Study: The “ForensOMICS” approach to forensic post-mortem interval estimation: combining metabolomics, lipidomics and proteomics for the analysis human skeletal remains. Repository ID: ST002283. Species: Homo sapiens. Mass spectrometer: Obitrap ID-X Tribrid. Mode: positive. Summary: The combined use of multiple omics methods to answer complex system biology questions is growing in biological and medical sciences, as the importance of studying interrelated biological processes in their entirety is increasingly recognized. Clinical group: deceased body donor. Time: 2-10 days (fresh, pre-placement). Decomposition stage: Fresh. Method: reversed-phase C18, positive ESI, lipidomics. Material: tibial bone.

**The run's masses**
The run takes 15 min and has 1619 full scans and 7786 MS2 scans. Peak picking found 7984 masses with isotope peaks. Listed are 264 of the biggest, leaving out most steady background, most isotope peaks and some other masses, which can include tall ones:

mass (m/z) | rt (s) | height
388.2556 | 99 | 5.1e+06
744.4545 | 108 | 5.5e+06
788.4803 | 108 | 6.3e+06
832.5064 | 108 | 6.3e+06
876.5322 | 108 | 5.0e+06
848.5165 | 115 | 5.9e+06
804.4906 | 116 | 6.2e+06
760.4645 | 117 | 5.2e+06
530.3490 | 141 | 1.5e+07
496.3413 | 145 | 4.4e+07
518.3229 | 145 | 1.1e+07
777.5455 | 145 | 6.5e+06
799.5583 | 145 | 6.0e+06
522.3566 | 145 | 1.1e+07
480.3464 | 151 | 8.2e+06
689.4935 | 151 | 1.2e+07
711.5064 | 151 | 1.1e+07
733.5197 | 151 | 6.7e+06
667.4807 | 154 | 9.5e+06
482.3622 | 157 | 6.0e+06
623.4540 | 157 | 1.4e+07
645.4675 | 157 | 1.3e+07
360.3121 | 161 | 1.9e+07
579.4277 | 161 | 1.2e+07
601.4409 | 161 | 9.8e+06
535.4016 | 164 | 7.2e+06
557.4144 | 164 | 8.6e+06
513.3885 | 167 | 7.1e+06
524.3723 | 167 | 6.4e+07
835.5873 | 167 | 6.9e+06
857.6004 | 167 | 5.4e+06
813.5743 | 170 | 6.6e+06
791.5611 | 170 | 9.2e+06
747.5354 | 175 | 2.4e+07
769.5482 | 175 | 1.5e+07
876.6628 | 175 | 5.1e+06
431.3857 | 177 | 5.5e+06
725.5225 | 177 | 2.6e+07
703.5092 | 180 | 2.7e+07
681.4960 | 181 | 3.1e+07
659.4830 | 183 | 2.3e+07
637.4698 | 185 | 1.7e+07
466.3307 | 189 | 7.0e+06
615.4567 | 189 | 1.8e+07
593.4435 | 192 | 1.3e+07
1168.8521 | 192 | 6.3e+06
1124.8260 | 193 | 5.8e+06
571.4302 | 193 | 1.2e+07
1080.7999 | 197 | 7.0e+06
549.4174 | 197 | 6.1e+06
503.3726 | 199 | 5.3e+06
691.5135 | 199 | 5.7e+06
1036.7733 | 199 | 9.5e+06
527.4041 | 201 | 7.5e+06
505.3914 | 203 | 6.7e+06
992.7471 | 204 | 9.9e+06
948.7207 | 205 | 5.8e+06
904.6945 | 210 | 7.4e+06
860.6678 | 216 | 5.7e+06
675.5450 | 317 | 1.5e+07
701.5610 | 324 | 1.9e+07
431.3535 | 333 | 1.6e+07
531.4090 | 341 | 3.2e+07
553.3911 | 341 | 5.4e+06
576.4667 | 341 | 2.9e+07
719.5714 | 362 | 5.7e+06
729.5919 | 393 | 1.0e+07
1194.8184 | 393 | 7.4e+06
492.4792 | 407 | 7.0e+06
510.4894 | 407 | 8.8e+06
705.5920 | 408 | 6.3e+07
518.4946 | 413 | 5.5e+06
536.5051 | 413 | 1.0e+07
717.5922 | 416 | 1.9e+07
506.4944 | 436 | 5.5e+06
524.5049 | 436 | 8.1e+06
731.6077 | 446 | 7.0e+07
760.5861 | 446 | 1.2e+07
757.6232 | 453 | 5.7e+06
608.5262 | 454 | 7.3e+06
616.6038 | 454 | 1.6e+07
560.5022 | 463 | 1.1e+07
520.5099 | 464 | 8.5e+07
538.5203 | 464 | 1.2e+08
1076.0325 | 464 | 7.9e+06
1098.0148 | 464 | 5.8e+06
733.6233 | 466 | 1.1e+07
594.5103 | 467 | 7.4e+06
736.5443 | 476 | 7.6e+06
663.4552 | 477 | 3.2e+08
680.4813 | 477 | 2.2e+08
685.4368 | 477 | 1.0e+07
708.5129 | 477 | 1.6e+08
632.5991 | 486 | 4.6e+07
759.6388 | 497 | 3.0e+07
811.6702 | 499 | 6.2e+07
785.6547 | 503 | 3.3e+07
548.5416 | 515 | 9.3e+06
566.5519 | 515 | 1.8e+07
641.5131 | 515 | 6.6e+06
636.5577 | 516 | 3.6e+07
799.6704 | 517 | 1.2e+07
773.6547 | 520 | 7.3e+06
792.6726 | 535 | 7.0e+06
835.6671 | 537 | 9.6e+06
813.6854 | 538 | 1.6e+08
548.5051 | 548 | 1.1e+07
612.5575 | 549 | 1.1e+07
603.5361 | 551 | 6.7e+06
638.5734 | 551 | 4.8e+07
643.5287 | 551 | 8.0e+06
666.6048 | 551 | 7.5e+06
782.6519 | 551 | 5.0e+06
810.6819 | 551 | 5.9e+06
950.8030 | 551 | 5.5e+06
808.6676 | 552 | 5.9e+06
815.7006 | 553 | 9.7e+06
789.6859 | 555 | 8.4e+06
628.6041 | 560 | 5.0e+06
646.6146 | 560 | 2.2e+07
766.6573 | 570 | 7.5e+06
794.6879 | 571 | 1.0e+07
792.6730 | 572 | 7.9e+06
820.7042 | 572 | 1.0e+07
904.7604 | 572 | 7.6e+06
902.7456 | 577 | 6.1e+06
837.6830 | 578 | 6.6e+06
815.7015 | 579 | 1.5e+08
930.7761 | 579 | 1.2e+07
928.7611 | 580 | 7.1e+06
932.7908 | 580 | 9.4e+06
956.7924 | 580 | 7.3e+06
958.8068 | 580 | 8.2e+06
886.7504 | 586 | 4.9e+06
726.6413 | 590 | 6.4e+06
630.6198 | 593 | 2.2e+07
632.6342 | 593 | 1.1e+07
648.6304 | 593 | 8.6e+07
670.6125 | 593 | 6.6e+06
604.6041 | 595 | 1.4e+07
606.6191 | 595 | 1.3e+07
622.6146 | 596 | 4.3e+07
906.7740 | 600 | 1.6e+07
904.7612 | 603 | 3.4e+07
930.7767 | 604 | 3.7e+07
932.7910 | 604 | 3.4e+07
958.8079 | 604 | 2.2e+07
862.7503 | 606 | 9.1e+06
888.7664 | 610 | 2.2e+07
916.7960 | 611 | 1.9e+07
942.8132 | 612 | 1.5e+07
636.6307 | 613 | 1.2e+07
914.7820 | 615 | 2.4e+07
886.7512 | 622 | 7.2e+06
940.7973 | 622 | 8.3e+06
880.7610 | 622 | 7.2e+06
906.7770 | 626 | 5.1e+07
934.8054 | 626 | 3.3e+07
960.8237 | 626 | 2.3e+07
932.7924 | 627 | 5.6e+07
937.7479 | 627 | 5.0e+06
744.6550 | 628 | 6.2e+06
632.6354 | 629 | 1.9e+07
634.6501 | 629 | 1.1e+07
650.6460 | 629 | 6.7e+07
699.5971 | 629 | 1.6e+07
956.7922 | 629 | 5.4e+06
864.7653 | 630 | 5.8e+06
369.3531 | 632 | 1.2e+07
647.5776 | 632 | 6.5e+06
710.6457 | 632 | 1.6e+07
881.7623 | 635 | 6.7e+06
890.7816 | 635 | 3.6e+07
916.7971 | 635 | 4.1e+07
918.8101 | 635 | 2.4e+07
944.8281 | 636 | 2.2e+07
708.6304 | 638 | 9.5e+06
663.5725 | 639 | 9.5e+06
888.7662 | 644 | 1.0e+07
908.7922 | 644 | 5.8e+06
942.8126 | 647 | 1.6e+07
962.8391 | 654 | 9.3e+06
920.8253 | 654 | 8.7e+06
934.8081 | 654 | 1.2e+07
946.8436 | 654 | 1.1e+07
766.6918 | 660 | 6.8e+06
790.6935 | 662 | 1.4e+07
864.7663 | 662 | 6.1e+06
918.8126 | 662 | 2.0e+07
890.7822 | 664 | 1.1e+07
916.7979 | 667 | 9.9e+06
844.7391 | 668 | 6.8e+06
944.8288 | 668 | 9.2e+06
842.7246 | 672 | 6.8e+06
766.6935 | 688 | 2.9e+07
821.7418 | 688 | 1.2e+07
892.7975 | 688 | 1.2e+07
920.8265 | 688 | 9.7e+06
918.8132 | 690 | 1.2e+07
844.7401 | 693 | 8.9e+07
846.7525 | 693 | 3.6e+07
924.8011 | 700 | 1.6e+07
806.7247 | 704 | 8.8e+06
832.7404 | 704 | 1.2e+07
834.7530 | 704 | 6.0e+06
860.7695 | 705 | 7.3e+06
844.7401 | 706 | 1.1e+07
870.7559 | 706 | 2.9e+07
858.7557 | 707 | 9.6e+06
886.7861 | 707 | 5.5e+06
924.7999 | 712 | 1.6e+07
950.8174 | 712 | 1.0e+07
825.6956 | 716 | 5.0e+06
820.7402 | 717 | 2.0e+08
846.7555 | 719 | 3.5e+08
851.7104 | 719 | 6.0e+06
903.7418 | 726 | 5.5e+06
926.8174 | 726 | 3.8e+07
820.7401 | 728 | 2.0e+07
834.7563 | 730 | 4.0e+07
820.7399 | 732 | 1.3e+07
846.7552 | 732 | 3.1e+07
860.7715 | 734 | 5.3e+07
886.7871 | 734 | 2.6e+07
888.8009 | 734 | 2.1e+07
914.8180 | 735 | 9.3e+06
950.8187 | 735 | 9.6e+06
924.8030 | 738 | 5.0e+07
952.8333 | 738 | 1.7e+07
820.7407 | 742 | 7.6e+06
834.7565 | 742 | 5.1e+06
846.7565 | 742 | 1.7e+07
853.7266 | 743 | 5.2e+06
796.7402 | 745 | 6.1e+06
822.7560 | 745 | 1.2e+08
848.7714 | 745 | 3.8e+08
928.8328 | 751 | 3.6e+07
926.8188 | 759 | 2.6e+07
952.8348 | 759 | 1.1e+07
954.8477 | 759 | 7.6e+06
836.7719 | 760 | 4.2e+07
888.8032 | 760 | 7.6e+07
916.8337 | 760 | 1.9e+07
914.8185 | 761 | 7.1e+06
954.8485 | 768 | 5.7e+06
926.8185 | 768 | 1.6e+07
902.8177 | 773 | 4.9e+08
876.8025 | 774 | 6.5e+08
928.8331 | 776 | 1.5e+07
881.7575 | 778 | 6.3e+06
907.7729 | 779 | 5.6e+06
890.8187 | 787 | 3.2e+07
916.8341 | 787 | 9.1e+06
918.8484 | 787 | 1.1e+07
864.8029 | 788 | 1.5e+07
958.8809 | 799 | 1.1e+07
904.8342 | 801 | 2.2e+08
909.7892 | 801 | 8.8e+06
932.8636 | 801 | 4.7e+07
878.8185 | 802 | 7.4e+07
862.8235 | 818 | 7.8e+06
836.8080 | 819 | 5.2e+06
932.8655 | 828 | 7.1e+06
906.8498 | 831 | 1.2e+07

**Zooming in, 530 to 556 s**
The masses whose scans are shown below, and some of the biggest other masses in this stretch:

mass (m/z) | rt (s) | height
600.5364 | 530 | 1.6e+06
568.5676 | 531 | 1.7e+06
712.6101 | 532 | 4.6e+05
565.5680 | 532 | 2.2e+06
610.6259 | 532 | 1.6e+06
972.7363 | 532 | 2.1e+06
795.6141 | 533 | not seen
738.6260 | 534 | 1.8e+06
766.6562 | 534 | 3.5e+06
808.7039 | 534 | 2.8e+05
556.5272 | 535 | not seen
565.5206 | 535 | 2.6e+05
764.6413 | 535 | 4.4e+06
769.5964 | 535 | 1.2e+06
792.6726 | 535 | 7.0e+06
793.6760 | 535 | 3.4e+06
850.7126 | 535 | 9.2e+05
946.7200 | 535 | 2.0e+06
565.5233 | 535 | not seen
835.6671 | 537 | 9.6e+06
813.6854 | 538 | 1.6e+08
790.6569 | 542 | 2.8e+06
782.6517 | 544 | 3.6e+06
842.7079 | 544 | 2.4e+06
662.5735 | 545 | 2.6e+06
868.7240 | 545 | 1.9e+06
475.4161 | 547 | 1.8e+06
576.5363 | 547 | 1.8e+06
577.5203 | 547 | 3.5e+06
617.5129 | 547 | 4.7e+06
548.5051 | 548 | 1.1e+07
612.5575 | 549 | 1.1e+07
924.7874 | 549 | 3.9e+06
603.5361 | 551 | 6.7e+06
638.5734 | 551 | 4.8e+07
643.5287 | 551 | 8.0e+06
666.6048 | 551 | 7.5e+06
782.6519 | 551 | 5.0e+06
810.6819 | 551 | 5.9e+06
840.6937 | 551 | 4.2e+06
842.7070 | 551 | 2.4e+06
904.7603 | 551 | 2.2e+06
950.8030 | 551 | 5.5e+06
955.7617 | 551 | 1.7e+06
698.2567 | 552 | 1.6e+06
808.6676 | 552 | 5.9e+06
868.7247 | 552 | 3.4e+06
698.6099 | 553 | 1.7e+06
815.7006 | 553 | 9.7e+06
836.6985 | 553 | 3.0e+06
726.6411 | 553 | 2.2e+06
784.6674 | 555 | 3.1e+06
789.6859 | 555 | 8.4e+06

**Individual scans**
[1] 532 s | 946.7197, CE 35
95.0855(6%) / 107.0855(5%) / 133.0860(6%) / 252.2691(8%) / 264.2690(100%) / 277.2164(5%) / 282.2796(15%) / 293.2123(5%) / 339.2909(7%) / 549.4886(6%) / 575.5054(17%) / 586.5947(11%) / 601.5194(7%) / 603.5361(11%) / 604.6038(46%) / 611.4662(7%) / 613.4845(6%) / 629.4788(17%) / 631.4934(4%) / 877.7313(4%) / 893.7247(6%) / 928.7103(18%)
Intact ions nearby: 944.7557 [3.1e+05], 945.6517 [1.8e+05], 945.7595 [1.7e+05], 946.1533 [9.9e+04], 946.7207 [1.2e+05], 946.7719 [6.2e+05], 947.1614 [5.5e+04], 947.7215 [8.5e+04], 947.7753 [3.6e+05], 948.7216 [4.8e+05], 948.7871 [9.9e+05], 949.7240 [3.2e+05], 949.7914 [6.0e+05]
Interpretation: C52H100NO13+; most likely C52H99NO13 as [M+H]+. No structure assigned. The spectrum may be mixed.
Assigned peaks: 95.0855 C7H11+; 107.0855 C8H11+; 252.2691 C17H34N+; 264.2690 C18H34N+; 277.2164 C18H29O2+; 282.2796 C18H36NO+; 293.2123 C18H29O3+; 339.2909 C21H39O3+; 549.4886 C35H65O4+; 575.5054 C37H67O4+; 586.5947 C40H76NO+; 603.5361 C39H71O4+; 604.6038 C40H78NO2+; 928.7103 C52H98NO12+ loss of H2O

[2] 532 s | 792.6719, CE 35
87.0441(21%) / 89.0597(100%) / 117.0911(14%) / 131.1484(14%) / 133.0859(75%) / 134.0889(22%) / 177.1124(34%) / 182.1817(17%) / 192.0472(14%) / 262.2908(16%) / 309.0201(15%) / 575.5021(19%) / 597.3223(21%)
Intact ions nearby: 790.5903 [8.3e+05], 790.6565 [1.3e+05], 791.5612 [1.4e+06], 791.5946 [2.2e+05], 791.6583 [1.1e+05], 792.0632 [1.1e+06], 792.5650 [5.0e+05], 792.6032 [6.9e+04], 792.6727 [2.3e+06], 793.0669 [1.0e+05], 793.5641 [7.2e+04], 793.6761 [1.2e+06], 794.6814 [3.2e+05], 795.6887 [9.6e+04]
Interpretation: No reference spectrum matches. No confident formula. Low-mass fragments fit 117.0911 C6H13O2+, 89.0597 C4H9O2+, 87.0441 C4H7O2+. Possible markers: 89.0597 (polyethylene glycol unit).

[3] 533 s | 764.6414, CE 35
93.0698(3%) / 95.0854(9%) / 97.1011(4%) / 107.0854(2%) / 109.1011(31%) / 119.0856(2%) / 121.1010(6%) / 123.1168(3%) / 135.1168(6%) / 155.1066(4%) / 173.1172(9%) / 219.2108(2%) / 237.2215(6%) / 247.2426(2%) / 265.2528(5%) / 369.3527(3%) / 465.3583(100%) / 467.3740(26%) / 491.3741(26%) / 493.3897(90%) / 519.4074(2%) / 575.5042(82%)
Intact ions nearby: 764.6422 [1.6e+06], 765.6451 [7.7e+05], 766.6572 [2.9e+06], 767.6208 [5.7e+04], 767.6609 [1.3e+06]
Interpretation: C46H86NO7+; most likely C46H82O7 as [M+NH4]+. No structure assigned.
Assigned peaks: 95.0854 C7H11+; 97.1011 C7H13+; 109.1011 C8H13+; 121.1010 C9H13+; 135.1168 C10H15+; 155.1066 C9H15O2+; 173.1172 C9H17O3+; 237.2215 C16H29O+; 265.2528 C18H33O+; 465.3583 C28H49O5+; 467.3740 C28H51O5+; 491.3741 C30H51O5+; 493.3897 C30H53O5+; 575.5042 C37H67O4+

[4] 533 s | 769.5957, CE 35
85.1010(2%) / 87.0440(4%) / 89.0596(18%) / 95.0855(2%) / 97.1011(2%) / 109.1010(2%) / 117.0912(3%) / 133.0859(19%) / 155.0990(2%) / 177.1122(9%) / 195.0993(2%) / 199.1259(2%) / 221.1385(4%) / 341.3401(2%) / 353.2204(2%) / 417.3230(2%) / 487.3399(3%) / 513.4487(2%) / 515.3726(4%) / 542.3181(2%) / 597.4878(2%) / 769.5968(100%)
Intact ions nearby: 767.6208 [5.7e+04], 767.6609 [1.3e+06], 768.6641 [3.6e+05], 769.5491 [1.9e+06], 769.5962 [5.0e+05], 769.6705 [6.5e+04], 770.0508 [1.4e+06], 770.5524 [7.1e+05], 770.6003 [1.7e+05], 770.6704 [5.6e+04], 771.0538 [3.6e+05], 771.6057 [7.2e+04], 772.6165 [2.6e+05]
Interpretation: Appears at about the same time as scan 3, and together they fit one molecule, C46H82O7, as [M+NH4]+ there and [M+Na]+ here. That would make the ion C46H82NaO7+.
Assigned peaks: 85.1010 C6H13+; 87.0440 C4H7O2+; 95.0855 C7H11+; 97.1011 C7H13+; 109.1010 C8H13+; 117.0912 C6H13O2+; 195.0993 C9H16NaO3+; 487.3399 C28H48NaO5+; 769.5968 C46H82NaO7+ (precursor)

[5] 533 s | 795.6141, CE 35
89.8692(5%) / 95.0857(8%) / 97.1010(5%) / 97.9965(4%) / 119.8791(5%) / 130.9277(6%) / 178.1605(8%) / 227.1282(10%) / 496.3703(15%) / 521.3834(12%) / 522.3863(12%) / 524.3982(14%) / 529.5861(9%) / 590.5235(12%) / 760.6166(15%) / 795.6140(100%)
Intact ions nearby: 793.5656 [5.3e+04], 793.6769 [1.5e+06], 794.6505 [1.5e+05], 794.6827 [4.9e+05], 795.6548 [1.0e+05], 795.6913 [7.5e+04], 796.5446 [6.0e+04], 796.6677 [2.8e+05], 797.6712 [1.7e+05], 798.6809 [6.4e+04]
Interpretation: Ion formula probably C48H84NaO7+. A better scan would help confirm this.

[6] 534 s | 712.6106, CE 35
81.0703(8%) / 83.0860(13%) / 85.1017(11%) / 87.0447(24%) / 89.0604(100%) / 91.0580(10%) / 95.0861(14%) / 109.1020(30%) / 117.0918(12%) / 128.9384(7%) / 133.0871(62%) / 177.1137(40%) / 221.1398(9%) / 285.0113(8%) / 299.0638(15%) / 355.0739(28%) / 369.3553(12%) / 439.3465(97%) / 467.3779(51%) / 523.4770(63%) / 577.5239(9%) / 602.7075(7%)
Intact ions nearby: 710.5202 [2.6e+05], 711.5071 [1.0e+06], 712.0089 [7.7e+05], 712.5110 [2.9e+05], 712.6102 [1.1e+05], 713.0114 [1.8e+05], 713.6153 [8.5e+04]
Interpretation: The ion is C42H82NO7+. A better scan would help confirm this. The spectrum may be mixed.

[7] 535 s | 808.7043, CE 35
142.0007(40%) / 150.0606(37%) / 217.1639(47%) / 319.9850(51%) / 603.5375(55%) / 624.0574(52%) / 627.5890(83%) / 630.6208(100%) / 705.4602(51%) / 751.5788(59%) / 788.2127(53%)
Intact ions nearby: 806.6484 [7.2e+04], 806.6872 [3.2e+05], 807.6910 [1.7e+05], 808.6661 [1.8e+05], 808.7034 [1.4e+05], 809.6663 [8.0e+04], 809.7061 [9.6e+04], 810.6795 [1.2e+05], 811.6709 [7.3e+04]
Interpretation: The ion is C49H94NO7+. A better scan would help confirm this. Some main peaks are unassigned, so the spectrum may be mixed. The spectrum may be mixed.

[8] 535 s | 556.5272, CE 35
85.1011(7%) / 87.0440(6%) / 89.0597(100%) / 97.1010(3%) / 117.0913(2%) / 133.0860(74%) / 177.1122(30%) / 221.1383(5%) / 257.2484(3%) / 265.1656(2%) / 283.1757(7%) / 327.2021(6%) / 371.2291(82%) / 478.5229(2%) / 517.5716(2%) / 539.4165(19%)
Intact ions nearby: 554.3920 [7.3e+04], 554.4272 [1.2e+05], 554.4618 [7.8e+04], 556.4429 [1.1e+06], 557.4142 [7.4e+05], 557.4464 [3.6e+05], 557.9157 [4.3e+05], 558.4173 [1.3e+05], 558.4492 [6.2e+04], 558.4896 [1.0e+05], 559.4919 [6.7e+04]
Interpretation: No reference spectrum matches. No confident formula. Low-mass fragments fit 89.0597 C4H9O2+, 87.0440 C4H7O2+, 85.1011 C6H13+. Possible markers: 89.0597 (polyethylene glycol unit).

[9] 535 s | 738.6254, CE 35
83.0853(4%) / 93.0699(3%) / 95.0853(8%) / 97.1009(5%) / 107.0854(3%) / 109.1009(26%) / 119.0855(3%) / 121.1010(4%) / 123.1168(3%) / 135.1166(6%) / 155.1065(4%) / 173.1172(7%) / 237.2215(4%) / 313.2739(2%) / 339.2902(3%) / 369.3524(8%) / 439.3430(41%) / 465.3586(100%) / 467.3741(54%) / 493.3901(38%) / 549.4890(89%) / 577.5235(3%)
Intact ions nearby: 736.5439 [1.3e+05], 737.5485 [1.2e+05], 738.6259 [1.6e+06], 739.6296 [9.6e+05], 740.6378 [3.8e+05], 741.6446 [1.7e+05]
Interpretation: Tentatively CCCCCC=CCC=CCCCCCCCC(=O)OCC(CO)COC(=O)CCCC(=O)OC(CCCCCCCC)CCCCCCCC or a related isomer (C44H80O7, [M+NH4]+).
Assigned peaks: 83.0853 C6H11+; 95.0853 C7H11+; 97.1009 C7H13+; 109.1009 C8H13+; 121.1010 C9H13+; 135.1166 C10H15+; 173.1172 C9H17O3+; 369.3524 C27H45+; 439.3430 C26H47O5+; 465.3586 C28H49O5+; 467.3741 C28H51O5+; 493.3901 C30H53O5+; 549.4890 C35H65O4+

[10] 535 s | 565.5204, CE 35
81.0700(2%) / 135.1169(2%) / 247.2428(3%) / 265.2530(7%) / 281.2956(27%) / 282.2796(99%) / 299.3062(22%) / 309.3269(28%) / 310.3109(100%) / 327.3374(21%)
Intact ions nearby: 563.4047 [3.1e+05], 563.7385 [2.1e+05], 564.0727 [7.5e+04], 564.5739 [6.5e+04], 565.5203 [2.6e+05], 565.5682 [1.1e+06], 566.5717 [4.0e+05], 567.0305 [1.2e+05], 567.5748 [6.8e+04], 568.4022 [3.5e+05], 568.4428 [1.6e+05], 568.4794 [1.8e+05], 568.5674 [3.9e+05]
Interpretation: The ion is C36H69O4+. A better scan would help confirm this. Some main peaks are unassigned, so the spectrum may be mixed. The spectrum may be mixed.

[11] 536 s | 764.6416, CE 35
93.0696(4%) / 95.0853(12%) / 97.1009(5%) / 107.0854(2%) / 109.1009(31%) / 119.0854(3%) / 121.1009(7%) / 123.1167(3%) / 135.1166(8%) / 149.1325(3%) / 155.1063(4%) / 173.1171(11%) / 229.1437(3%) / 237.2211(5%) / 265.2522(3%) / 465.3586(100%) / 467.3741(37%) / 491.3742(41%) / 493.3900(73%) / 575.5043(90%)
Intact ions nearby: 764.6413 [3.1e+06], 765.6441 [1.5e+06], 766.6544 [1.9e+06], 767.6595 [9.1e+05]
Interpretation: C46H86NO7+; most likely C46H82O7 as [M+NH4]+. No structure assigned.
Assigned peaks: 95.0853 C7H11+; 97.1009 C7H13+; 109.1009 C8H13+; 121.1009 C9H13+; 135.1166 C10H15+; 173.1171 C9H17O3+; 237.2211 C16H29O+; 465.3586 C28H49O5+; 467.3741 C28H51O5+; 491.3742 C30H51O5+; 493.3900 C30H53O5+; 575.5043 C37H67O4+

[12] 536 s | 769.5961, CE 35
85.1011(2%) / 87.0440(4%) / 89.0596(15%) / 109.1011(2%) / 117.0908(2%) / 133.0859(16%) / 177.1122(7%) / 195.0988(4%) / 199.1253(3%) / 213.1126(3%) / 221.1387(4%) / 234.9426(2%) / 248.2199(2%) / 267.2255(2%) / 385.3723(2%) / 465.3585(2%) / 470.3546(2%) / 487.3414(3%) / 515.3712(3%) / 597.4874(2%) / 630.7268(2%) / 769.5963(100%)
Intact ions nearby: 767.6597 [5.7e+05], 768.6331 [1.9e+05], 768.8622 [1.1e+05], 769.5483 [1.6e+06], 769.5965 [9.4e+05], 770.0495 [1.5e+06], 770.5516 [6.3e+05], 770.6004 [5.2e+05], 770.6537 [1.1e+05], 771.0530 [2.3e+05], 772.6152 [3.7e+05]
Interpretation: Appears at about the same time as scan 3, and the two masses fit one molecule, C46H82O7, as [M+NH4]+ there and [M+Na]+ here. So this ion is probably C46H82NaO7+.
Assigned peaks: 85.1011 C6H13+; 87.0440 C4H7O2+; 109.1011 C8H13+; 117.0908 C6H13O2+; 195.0988 C9H16NaO3+; 213.1126 C11H17O4+; 465.3585 C28H49O5+; 515.3712 C30H52NaO5+; 769.5963 C46H82NaO7+ (precursor)

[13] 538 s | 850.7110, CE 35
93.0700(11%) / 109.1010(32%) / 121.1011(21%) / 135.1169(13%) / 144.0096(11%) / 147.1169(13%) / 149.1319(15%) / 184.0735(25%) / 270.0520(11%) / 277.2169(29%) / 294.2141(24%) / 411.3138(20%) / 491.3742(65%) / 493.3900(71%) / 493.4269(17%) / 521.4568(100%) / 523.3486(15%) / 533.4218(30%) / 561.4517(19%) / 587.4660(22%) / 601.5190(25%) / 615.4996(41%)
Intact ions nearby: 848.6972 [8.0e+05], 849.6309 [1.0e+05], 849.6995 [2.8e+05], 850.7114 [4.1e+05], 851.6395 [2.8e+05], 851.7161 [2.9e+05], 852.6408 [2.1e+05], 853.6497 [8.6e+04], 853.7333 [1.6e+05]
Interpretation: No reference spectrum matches. No confident formula. Low-mass fragments fit 149.1319 C11H17+, 147.1169 C11H15+, 135.1169 C10H15+, 121.1011 C9H13+, 109.1010 C8H13+, 93.0700 C7H9+.

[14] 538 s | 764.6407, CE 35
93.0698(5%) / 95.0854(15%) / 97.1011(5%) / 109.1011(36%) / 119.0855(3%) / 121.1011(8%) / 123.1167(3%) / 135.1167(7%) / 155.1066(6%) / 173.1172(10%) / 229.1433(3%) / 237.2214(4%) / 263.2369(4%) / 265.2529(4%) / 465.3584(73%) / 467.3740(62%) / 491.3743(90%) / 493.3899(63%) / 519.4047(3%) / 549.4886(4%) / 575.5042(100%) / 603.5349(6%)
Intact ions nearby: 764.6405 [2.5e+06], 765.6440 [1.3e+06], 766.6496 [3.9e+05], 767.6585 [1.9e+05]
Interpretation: C46H86NO7+; most likely C46H82O7 as [M+NH4]+. No structure assigned. Class: Glycerolipids.
Assigned peaks: 93.0698 C7H9+; 95.0854 C7H11+; 97.1011 C7H13+; 109.1011 C8H13+; 121.1011 C9H13+; 135.1167 C10H15+; 155.1066 C9H15O2+; 173.1172 C9H17O3+; 465.3584 C28H49O5+; 467.3740 C28H51O5+; 491.3743 C30H51O5+; 493.3899 C30H53O5+; 575.5042 C37H67O4+; 603.5349 C39H71O4+

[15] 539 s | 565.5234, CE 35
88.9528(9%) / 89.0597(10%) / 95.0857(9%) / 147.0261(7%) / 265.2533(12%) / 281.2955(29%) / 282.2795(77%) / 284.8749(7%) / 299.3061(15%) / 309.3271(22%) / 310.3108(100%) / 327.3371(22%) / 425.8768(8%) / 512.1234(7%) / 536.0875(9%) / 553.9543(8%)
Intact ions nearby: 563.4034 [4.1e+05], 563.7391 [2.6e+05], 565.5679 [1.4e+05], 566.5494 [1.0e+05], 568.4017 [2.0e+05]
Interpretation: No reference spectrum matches. No confident formula. Low-mass fragments fit 95.0857 C7H11+, 89.0597 C4H9O2+.

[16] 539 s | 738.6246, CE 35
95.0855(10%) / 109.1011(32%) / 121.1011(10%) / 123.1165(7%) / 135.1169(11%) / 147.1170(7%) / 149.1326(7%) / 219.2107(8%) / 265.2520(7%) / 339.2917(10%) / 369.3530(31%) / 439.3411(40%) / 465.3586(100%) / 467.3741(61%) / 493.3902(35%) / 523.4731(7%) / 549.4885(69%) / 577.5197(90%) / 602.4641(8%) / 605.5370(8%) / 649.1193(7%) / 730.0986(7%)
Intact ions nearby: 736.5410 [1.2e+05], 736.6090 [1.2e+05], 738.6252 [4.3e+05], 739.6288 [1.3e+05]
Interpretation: Ion formula probably C44H84NO7+.
Assigned peaks: 95.0855 C7H11+; 109.1011 C8H13+; 121.1011 C9H13+; 123.1165 C9H15+; 135.1169 C10H15+; 147.1170 C11H15+; 149.1326 C11H17+; 219.2107 C16H27+; 265.2520 C18H33O+; 369.3530 C27H45+; 439.3411 C26H47O5+; 465.3586 C28H49O5+; 467.3741 C28H51O5+; 493.3902 C30H53O5+; 523.4731 C33H63O4+; 549.4885 C35H65O4+; 577.5197 C37H69O4+; 605.5370 C35H73O7+

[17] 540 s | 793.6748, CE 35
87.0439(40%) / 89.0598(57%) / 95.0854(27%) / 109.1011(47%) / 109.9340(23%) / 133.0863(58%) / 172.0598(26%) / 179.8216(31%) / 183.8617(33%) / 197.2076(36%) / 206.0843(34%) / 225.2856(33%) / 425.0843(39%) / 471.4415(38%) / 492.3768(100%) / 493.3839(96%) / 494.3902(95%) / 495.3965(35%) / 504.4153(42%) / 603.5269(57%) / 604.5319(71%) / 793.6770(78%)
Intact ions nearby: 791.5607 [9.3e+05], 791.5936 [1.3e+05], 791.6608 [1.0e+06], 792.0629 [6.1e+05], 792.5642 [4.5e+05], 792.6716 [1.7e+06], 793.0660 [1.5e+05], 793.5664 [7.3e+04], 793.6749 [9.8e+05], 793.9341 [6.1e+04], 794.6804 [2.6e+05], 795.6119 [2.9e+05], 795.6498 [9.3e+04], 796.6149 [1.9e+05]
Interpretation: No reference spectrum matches. No confident formula. Low-mass fragments fit 109.1011 C8H13+, 95.0854 C7H11+, 89.0598 C4H9O2+, 87.0439 C4H7O2+. Possible markers: 89.0598 (polyethylene glycol unit).

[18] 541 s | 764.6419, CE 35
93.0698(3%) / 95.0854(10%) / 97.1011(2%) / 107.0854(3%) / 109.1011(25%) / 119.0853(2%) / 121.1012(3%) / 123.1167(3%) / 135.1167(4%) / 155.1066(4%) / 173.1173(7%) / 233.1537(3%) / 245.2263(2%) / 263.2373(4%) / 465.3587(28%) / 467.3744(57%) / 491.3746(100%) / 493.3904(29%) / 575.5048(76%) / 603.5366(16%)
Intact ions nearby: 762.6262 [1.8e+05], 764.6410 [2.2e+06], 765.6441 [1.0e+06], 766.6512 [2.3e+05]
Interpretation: C46H86NO7+; most likely C46H82O7 as [M+NH4]+. No structure assigned.
Assigned peaks: 95.0854 C7H11+; 109.1011 C8H13+; 173.1173 C9H17O3+; 465.3587 C28H49O5+; 467.3744 C28H51O5+; 491.3746 C30H51O5+; 493.3904 C30H53O5+; 575.5048 C37H67O4+; 603.5366 C39H71O4+

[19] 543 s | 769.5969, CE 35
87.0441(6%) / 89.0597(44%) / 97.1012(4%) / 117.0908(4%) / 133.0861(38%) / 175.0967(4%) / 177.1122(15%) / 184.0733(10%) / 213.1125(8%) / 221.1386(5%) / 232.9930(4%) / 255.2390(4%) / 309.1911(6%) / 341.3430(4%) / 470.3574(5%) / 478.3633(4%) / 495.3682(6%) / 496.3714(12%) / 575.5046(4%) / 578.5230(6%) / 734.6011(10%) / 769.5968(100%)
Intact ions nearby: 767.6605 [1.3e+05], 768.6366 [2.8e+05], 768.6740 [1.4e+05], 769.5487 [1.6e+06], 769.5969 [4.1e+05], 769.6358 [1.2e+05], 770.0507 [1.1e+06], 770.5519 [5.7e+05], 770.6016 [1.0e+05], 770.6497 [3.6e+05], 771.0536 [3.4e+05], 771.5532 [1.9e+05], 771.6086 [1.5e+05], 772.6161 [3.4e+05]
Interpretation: Appears at about the same time as scan 3, and the two masses fit one molecule, C46H82O7, as [M+NH4]+ there and [M+Na]+ here. So this ion is probably C46H82NaO7+.
Assigned peaks: 87.0441 C4H7O2+; 97.1012 C7H13+; 117.0908 C6H13O2+; 175.0967 C8H15O4+; 213.1125 C11H17O4+; 309.1911 C14H29O7+; 495.3682 C29H51O6+; 575.5046 C37H67O4+; 769.5968 C46H82NaO7+ (precursor)

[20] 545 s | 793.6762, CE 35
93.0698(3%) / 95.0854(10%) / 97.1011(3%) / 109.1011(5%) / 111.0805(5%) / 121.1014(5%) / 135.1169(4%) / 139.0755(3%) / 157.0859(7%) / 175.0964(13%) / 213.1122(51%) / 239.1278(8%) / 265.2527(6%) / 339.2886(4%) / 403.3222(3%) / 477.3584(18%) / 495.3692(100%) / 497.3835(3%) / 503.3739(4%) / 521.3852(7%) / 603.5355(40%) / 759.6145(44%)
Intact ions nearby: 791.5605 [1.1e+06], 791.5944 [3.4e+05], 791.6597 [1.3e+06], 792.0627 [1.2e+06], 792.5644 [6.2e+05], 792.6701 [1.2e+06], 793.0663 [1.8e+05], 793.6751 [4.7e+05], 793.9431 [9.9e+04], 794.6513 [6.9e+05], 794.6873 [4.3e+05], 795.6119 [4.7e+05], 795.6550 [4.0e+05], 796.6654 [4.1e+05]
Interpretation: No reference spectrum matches. No confident formula. Low-mass fragments fit 157.0859 C8H13O3+, 111.0805 C7H11O+, 95.0854 C7H11+.

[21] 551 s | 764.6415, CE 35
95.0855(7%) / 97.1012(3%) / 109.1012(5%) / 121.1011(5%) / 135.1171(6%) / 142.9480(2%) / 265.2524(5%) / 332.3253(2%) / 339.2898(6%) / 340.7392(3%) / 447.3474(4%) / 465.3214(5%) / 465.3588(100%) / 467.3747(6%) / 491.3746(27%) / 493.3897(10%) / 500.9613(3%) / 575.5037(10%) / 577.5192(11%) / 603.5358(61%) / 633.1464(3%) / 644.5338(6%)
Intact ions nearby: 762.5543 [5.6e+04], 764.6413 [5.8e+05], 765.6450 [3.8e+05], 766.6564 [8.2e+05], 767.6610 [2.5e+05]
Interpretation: Ion formula probably C46H86NO7+.
Assigned peaks: 95.0855 C7H11+; 109.1012 C8H13+; 121.1011 C9H13+; 135.1171 C10H15+; 265.2524 C18H33O+; 339.2898 C21H39O3+; 447.3474 C28H47O4+; 465.3214 C27H45O6+; 465.3588 C28H49O5+; 467.3747 C28H51O5+; 491.3746 C30H51O5+; 493.3897 C30H53O5+; 575.5037 C37H67O4+; 577.5192 C37H69O4+; 603.5358 C39H71O4+

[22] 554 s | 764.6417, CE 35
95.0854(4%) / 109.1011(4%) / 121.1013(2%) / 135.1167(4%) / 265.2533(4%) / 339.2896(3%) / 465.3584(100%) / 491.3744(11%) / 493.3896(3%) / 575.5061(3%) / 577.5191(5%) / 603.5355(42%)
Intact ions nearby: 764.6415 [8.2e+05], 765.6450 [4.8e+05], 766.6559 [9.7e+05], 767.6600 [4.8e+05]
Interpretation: Ion formula probably C46H86NO7+.
Assigned peaks: 465.3584 C28H49O5+; 491.3744 C30H51O5+; 577.5191 C37H69O4+; 603.5355 C39H71O4+

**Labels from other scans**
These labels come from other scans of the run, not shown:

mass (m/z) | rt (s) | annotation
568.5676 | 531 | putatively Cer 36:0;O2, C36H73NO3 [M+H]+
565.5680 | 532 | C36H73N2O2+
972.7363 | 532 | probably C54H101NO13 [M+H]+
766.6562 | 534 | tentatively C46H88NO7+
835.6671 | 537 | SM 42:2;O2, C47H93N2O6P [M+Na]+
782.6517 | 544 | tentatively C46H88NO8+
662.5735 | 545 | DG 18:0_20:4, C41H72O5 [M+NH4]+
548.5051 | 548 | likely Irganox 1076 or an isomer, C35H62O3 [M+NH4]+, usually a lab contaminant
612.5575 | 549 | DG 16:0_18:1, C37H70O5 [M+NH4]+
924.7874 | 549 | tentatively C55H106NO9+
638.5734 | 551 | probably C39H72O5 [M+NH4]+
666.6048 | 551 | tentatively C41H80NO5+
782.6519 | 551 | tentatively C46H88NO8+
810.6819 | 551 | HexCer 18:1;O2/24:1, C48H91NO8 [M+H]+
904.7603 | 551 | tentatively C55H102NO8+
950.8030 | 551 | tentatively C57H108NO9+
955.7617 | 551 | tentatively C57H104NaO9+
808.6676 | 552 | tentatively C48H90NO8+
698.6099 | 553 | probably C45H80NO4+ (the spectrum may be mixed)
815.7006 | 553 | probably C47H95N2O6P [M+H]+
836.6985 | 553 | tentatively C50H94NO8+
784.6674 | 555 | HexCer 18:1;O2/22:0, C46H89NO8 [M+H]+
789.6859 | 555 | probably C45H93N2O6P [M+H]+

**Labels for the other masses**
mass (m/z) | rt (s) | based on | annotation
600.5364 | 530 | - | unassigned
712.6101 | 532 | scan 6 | probably C42H82NO7+ (the spectrum may be mixed)
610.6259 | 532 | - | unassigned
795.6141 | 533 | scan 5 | tentatively C48H84NaO7+ (not in the survey scan, so doubtful)
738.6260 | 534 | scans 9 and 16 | tentatively CCCCCC=CCC=CCCCCCCCC(=O)OCC(CO)COC(=O)CCCC(=O)OC(CCCCCCCC)CCCCCCCC or an isomer, C44H80O7 [M+NH4]+
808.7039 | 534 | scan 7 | probably C49H94NO7+ (the spectrum may be mixed)
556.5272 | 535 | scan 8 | unassigned
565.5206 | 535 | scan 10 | probably C36H69O4+ (the spectrum may be mixed)
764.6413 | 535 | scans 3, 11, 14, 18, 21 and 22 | probably C46H82O7 [M+NH4]+
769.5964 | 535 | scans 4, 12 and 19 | tentatively C46H82NaO7+ (the spectrum may be mixed)
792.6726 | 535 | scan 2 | unassigned
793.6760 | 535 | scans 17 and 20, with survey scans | probably an isotope peak of 792.6726
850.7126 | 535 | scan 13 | unassigned
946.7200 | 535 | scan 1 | probably C52H99NO13 [M+H]+ (the spectrum may be mixed)
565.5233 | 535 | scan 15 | unassigned
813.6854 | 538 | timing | probably [M+H]+ of the molecule that gives 835.6671 (SM 42:2;O2)
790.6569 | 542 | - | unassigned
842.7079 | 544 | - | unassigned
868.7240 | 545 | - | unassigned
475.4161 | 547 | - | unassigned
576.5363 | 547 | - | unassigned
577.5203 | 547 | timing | probably [M+H-H2O]+ of the molecule that gives 612.5575 (DG 16:0_18:1)
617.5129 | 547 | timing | probably [M+Na]+ of the molecule that gives 612.5575 (DG 16:0_18:1)
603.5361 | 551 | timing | probably [M+H-H2O]+ of the molecule that gives 638.5734 (C39H72O5)
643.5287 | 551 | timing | probably [M+Na]+ of the molecule that gives 638.5734 (C39H72O5)
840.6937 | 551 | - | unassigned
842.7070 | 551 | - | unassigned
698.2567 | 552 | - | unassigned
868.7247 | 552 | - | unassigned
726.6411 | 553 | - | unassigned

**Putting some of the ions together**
- At 537 s, 2 masses probably come from one molecule, SM 42:2;O2 (C47H93N2O6P): 835.6671 [M+Na]+ and 813.6854 [M+H]+.
- At 549 s, 3 masses probably come from one molecule, DG 16:0_18:1 (C37H70O5): 612.5575 [M+NH4]+, 617.5129 [M+Na]+ and 577.5203 [M+H-H2O]+.
- At 551 s, 3 masses probably come from one molecule, C39H72O5: 638.5734 [M+NH4]+, 643.5287 [M+Na]+ and 603.5361 [M+H-H2O]+.